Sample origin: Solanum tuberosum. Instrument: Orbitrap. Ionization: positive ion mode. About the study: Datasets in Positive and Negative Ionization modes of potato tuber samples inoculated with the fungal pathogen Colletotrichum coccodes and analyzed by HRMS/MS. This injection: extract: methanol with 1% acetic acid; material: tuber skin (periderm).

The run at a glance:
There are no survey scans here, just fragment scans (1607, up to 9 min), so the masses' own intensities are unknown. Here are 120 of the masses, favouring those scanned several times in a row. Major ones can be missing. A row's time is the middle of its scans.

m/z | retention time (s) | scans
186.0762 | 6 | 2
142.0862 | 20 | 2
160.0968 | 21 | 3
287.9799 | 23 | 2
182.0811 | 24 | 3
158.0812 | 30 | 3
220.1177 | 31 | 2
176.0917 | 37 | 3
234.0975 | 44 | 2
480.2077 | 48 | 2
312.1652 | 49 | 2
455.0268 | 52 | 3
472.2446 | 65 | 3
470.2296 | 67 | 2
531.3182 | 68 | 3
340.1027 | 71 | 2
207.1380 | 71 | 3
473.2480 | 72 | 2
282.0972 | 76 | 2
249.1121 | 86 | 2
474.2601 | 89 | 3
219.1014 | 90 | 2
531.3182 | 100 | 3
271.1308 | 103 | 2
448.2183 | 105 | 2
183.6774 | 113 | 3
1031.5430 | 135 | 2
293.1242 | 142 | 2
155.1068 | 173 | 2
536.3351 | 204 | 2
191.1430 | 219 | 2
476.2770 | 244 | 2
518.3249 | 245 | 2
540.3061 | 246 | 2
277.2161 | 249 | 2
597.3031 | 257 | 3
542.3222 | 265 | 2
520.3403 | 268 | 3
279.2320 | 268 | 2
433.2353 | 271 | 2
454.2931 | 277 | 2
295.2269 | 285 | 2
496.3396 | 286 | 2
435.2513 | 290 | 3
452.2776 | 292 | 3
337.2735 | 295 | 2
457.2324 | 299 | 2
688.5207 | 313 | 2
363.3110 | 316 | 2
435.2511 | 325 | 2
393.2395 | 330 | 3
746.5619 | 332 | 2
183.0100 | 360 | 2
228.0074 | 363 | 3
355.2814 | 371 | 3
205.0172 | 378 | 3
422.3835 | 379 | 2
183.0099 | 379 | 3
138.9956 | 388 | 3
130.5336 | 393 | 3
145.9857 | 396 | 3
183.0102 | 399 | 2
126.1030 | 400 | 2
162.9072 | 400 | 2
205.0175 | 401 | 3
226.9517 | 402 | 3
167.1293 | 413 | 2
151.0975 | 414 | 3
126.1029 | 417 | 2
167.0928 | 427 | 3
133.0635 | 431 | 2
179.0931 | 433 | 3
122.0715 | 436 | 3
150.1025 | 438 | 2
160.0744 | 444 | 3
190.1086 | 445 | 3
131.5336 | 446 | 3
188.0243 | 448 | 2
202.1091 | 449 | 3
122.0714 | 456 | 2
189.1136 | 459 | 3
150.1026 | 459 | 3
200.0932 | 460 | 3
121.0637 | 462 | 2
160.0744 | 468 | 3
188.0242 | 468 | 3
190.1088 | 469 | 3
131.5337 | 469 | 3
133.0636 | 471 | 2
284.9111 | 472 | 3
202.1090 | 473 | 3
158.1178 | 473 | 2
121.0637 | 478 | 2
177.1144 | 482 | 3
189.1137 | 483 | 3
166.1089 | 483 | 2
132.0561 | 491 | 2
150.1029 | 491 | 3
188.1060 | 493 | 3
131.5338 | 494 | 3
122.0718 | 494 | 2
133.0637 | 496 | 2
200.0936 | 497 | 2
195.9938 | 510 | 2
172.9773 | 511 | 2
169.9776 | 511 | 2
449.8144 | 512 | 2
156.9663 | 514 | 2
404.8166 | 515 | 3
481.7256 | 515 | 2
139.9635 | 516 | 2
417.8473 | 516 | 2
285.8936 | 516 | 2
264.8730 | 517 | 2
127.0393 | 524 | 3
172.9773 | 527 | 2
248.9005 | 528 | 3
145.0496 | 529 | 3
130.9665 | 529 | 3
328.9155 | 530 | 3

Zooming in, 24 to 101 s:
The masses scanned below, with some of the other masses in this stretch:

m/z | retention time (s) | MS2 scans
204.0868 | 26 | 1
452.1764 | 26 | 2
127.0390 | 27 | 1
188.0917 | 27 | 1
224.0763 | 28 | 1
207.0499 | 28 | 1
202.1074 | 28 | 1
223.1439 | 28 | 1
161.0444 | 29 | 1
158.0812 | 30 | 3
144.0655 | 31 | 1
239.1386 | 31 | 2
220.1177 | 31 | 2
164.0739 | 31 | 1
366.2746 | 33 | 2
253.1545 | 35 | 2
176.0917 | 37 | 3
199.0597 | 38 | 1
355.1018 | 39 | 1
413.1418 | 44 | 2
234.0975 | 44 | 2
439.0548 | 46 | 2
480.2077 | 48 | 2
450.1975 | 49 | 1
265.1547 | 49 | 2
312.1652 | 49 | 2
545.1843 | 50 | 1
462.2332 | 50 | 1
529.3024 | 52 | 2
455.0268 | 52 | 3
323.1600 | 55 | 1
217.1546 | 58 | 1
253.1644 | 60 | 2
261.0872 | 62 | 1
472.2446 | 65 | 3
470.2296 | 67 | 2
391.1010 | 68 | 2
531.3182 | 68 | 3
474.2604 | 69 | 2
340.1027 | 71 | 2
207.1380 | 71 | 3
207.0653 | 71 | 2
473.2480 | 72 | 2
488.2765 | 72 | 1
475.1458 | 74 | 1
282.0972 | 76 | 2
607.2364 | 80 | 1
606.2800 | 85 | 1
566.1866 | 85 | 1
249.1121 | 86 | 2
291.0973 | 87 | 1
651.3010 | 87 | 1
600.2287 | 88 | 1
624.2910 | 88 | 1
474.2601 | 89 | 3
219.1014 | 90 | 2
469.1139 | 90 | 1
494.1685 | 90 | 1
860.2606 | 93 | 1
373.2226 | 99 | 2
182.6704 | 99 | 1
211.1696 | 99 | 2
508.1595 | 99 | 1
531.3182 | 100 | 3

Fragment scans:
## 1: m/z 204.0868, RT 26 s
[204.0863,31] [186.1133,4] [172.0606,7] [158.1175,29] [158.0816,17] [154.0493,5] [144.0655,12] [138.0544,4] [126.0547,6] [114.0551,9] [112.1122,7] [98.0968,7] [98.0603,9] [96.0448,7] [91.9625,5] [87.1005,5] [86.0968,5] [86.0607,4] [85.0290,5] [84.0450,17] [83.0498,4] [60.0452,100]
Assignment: Assigned product ions: 84.0450 C4H6NO+, 60.0452 C2H6NO+. Composition C8H14NO5+; not identified further.

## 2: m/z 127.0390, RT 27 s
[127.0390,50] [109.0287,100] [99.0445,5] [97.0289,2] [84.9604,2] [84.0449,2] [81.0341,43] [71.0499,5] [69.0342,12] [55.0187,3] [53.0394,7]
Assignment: Composition C6H7O3+; not identified further. Possibly formed in the source.

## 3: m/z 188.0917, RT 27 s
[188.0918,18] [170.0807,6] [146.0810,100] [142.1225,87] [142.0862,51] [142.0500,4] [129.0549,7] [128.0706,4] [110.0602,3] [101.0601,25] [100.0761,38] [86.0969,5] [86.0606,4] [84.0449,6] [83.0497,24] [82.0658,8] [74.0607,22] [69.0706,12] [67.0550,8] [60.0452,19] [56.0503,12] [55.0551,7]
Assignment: Assigned ions: 146.0810 C6H12NO3+, 142.0862 C7H12NO2+, 100.0761 C5H10NO+. Composition C8H14NO4+; not identified further.

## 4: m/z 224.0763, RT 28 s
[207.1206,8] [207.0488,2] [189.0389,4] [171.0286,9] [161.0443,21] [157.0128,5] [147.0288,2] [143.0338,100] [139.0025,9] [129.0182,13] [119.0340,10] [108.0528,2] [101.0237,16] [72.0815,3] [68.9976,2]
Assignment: Fragment formulas: 161.0443 C6H9O5+, 143.0338 C6H7O4+. Ion C7H14NO7+, likely [M+NH4]+ of C7H10O7; structure open.
Possible structures for C7H10O7 [M+NH4]+ (probability): 3-Hydroxy-3-(methoxycarbonyl)pentanedioic acid, COC(=O)C(O)(CC(=O)O)CC(=O)O (0.12); 2-hydroxy-2-(2-methoxy-2-oxoethyl)butanedioic acid, COC(=O)CC(O)(CC(=O)O)C(=O)O (0.08); not listed (0.80)

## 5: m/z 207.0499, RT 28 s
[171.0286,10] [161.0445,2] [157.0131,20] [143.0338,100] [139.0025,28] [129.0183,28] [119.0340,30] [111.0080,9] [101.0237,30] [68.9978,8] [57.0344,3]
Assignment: Comes out with scan 4, and the two masses fit one molecule, C7H10O7, as [M+NH4]+ there and [M+H]+ here. The ion is then C7H11O7+.

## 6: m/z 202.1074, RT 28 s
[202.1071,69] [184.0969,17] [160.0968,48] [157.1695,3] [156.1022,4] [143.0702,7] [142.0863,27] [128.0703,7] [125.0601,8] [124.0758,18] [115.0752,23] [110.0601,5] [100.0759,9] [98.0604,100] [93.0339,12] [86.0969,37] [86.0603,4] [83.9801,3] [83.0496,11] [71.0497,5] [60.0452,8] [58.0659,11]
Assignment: Peaks explained: 160.0968 C7H14NO3+, 142.0863 C7H12NO2+, 124.0758 C7H10NO+, 115.0752 C6H11O2+, 98.0604 C5H8NO+, 86.0969 C5H12N+. Composition C9H16NO4+; not identified further.

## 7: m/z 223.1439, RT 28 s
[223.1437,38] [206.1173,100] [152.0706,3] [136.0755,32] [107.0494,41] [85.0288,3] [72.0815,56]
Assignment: Fragments: 206.1173 C12H16NO2+, 72.0815 C4H10N+. Composition C12H19N2O2+; not identified further.

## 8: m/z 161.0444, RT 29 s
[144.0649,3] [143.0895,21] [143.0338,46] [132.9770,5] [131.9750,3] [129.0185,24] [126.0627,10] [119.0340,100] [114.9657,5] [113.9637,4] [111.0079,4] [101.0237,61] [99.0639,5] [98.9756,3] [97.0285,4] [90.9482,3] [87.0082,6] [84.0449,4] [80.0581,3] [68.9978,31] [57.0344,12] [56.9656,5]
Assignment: Peaks explained: 143.0338 C6H7O4+, 119.0340 C4H7O4+, 101.0237 C4H5O3+. Composition C6H9O5+; not identified further.

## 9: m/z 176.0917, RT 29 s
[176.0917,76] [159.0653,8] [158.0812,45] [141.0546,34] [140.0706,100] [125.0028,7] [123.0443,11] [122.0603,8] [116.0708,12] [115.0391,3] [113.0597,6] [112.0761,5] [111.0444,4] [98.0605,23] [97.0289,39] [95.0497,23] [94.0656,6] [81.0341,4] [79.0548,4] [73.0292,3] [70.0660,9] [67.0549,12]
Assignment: Fragment formulas: 158.0812 C7H12NO3+, 140.0706 C7H10NO2+. Ion C7H14NO4+, likely [M+H]+ of C7H13NO4; structure open.
Possible structures for C7H13NO4 [M+H]+ (probability): Calistegin B2, OC1C2CCC(O)(N2)C(O)C1O (0.07); 3,5-dihydroxy-7-iminoheptanoic acid, N=CCC(O)CC(O)CC(=O)O (0.06); not listed (0.87)

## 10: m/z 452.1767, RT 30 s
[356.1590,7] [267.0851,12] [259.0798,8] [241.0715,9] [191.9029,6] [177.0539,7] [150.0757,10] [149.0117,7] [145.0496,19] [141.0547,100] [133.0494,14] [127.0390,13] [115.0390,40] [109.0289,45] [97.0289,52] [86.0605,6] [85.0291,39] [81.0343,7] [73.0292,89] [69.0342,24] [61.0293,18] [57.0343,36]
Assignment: Fragment formulas: 141.0547 C7H9O3+, 73.0292 C3H5O2+. Composition C18H30NO12+; not identified further.

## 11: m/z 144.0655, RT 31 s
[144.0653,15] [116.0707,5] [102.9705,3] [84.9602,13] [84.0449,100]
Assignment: Assigned product ions: 116.0707 C5H10NO2+, 84.0449 C4H6NO+. Composition C6H10NO3+; not identified further. Class: Carboxylic acids and derivatives.
Possible structures (probability): Methyl L-pyroglutamate, COC(=O)C1CCC(O)=N1 as [M+H]+ (0.37); Glutamic acid gamma methyl ester, COC(=O)CCC(N)C(=O)O as [M+H-H2O]+ (0.05); methyl glutamate, COC(=O)C(N)CCC(=O)O as [M+H-H2O]+ (0.04); not listed (0.54)

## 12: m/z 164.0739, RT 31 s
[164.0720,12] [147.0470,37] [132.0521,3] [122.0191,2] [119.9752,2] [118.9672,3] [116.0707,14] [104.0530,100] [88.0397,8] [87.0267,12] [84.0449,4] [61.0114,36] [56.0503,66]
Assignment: Assigned ions: 147.0470 C6H11O2S+, 104.0530 C4H10NS+, 61.0114 C2H5S+, 56.0503 C3H6N+. C6H13NO2S, seen as [M+H]+. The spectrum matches Methionine methyl ester, C(CSC)C(N)C(=O)OC (MSI level 2).

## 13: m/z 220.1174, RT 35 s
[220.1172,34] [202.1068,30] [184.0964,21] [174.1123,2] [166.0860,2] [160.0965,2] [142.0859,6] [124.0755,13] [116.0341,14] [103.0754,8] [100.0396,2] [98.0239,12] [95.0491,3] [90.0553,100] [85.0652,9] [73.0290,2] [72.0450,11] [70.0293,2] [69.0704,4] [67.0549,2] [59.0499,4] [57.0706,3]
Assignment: Neutral losses: H2O (water) to 202.1068. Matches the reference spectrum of pantothenic acid. Formula C9H17NO5, ion [M+H]+, structure CC(C)(CO)C(O)C(=O)NCCC(=O)O.

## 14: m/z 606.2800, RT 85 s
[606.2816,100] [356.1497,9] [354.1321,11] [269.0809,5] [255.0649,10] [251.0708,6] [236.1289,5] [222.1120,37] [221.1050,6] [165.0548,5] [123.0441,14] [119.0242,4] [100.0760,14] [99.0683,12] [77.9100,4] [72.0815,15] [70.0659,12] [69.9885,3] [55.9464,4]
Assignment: Low-mass fragments fit 100.0760 C5H10NO+, 72.0815 C4H10N+, 70.0659 C4H8N+.

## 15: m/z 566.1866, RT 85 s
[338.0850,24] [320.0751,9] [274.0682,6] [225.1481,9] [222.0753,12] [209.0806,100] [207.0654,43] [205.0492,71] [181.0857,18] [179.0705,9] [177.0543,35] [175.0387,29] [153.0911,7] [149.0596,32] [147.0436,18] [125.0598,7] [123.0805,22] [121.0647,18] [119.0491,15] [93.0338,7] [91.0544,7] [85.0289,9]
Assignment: Assigned product ions: 209.0806 C11H13O4+, 207.0654 C11H11O4+, 205.0492 C11H9O4+, 177.0543 C10H9O3+, 175.0387 C10H7O3+, 149.0596 C9H9O2+. Best ion formula, uncertain: C26H32NO13+.

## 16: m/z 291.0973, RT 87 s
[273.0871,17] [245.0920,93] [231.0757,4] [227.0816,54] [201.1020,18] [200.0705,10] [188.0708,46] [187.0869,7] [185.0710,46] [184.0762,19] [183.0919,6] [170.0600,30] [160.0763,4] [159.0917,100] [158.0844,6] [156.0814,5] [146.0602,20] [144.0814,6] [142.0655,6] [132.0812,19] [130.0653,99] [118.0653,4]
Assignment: Losses from the precursor: H2O to 273.0871, CH2O2 to 245.0920, CH2O2 + H2O to 227.0816. Assigned ions: 245.0920 C13H13N2O3+, 227.0816 C13H11N2O2+, 188.0708 C11H10NO2+, 185.0710 C11H9N2O+, 159.0917 C10H11N2+, 130.0653 C9H8N+. Tentatively Malonyltryptophan, O=C(O)CC(=O)NC(Cc1c[nH]c2ccccc12)C(=O)O (C14H14N2O5, [M+H]+).
Possible structures for C14H14N2O5 [M+H]+ (probability): Malonyltryptophan, O=C(O)CC(=O)NC(Cc1c[nH]c2ccccc12)C(=O)O (0.68); not listed (0.32)

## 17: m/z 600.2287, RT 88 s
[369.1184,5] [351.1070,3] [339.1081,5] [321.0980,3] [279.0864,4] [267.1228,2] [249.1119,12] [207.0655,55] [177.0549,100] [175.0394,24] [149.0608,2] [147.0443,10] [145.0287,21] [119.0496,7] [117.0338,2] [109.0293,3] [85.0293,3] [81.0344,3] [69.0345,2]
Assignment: Assigned ions: 249.1119 C14H17O4+, 207.0655 C11H11O4+, 177.0549 C10H9O3+, 175.0394 C10H7O3+, 147.0443 C9H7O2+, 145.0287 C9H5O2+. Ion C27H38NO14+, likely [M+NH4]+ of C27H34O14; structure open.

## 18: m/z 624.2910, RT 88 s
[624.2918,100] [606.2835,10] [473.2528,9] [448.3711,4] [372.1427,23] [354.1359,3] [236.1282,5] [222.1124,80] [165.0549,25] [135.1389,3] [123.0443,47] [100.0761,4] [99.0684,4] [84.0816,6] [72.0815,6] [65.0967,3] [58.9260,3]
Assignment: Losses from the precursor: H2O to 606.2835. Candidate ion formulas, none certain: C31H47NO10P+ 0.74; C33H42N3O9+ 0.18. Top candidate: [M+H]+ of C31H46NO10P. Assuming C31H47NO10P+: fragment formulas: 222.1124 C12H16NO3+, 165.0549 C9H9O3+, 123.0443 C7H7O2+.

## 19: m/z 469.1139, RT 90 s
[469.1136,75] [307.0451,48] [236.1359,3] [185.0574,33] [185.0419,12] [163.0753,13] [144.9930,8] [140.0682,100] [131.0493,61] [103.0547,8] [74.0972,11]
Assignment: Low-mass fragments fit 103.0547 C8H7+, 74.0972 C4H12N+.

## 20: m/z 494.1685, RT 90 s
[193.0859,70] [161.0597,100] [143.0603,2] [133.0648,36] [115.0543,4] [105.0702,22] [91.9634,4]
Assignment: Ion C20H32NO11S+, likely [M+NH4]+ of C20H28O11S; structure open. This ion alone may not settle the call.

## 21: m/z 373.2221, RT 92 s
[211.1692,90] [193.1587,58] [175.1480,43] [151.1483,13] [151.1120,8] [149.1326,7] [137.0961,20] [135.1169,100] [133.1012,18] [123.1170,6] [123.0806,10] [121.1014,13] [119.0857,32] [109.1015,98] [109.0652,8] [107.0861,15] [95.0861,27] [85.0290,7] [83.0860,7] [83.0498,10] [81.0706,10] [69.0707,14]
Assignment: Losses from the precursor: C6H10O5 to 211.1692, C6H12O6 to 193.1587. Assigned product ions: 211.1692 C13H23O2+, 135.1169 C10H15+, 109.1015 C8H13+. Ion C19H33O7+, likely [M+H]+ of C19H32O7; structure open.
Possible structures for C19H32O7 [M+H]+ (probability): CC1=CC(=O)CC(C)(C)C1CCC(C)OC1OC(CO)C(O)C(O)C1O (0.12); not listed (0.88)

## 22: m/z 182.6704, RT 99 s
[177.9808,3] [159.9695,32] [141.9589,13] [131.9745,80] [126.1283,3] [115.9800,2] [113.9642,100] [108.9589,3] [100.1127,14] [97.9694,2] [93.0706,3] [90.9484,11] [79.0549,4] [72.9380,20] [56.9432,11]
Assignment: Likely inorganic or metal-containing ion.

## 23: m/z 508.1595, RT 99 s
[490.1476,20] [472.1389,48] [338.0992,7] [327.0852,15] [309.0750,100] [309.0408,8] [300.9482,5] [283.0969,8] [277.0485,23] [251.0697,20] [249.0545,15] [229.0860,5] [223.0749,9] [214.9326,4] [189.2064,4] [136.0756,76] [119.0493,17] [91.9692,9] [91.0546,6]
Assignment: Losses from the precursor: 2 H2O to 472.1389. Assigned ions: 309.0750 C18H13O5+, 136.0756 C8H10NO+. Ion C27H26NO9+, likely [M+H]+ of C27H25NO9; structure open.

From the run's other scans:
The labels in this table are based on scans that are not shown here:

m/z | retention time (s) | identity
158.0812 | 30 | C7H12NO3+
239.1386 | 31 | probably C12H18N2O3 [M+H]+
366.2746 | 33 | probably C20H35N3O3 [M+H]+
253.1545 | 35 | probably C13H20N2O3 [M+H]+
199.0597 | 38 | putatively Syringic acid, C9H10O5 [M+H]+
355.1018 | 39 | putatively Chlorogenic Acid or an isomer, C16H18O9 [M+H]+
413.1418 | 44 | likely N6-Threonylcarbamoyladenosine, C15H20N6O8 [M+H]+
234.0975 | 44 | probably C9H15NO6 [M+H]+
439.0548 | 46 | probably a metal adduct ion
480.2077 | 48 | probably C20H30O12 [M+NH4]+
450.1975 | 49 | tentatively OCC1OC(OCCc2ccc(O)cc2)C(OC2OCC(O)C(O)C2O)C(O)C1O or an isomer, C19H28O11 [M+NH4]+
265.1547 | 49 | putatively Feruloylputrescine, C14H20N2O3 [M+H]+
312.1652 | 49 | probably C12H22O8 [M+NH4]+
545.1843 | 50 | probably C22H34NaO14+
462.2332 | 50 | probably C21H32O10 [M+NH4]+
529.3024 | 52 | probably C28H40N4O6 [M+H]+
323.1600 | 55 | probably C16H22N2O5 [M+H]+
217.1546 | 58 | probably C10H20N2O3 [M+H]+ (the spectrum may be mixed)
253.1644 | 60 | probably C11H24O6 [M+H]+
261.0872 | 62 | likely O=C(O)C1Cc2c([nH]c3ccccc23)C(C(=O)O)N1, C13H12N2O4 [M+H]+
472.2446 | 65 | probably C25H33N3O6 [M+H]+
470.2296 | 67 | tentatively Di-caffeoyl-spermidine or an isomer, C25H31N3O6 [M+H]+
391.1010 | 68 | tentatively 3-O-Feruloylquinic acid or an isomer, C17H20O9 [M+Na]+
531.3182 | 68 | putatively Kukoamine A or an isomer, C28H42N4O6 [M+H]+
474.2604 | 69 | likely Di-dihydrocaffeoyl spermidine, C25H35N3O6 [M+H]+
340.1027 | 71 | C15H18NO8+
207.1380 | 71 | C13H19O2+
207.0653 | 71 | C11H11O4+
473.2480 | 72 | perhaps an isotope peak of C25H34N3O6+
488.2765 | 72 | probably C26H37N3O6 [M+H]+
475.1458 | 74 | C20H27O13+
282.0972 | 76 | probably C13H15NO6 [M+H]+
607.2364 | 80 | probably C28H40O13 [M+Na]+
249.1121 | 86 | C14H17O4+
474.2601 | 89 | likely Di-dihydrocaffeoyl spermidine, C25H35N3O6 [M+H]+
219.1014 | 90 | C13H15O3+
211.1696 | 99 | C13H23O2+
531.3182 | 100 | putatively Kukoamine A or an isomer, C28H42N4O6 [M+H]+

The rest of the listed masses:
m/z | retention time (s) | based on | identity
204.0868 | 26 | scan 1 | C8H14NO5+
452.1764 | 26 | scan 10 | C18H30NO12+
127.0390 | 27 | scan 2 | C6H7O3+
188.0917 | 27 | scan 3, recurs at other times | C8H14NO4+ (perhaps background, or a peak's tail)
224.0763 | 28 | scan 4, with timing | probably [M+NH4]+ of the molecule that gives 207.0499 (C7H10O7)
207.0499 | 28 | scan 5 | probably C7H10O7 [M+H]+
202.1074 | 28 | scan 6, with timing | probably [M+H-H2O]+ of the molecule that gives 220.1177 (putatively pantothenic acid)
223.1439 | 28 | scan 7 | C12H19N2O2+
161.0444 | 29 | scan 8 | C6H9O5+
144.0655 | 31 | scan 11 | C6H10NO3+
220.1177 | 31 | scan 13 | putatively pantothenic acid, C9H17NO5 [M+H]+
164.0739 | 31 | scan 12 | putatively Methionine methyl ester, C6H13NO2S [M+H]+
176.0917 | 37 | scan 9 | probably C7H13NO4 [M+H]+
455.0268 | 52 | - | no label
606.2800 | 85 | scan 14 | no label
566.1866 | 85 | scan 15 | tentatively C26H32NO13+
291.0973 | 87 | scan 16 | tentatively Malonyltryptophan, C14H14N2O5 [M+H]+
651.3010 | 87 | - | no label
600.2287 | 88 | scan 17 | probably C27H34O14 [M+NH4]+
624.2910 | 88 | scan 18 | no label
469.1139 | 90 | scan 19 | no label
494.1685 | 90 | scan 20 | probably C20H28O11S [M+NH4]+
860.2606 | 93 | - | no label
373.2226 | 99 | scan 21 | probably C19H32O7 [M+H]+
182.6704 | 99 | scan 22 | probably an inorganic or metal-containing ion
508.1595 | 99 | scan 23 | probably C27H25NO9 [M+H]+

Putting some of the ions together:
- At 28 s, 2 masses probably come from one molecule, C7H10O7: 207.0499 [M+H]+ and 224.0763 [M+NH4]+.
- At 31 s, 2 masses probably come from one molecule, putatively pantothenic acid (C9H17NO5): 220.1177 [M+H]+ and 202.1074 [M+H-H2O]+.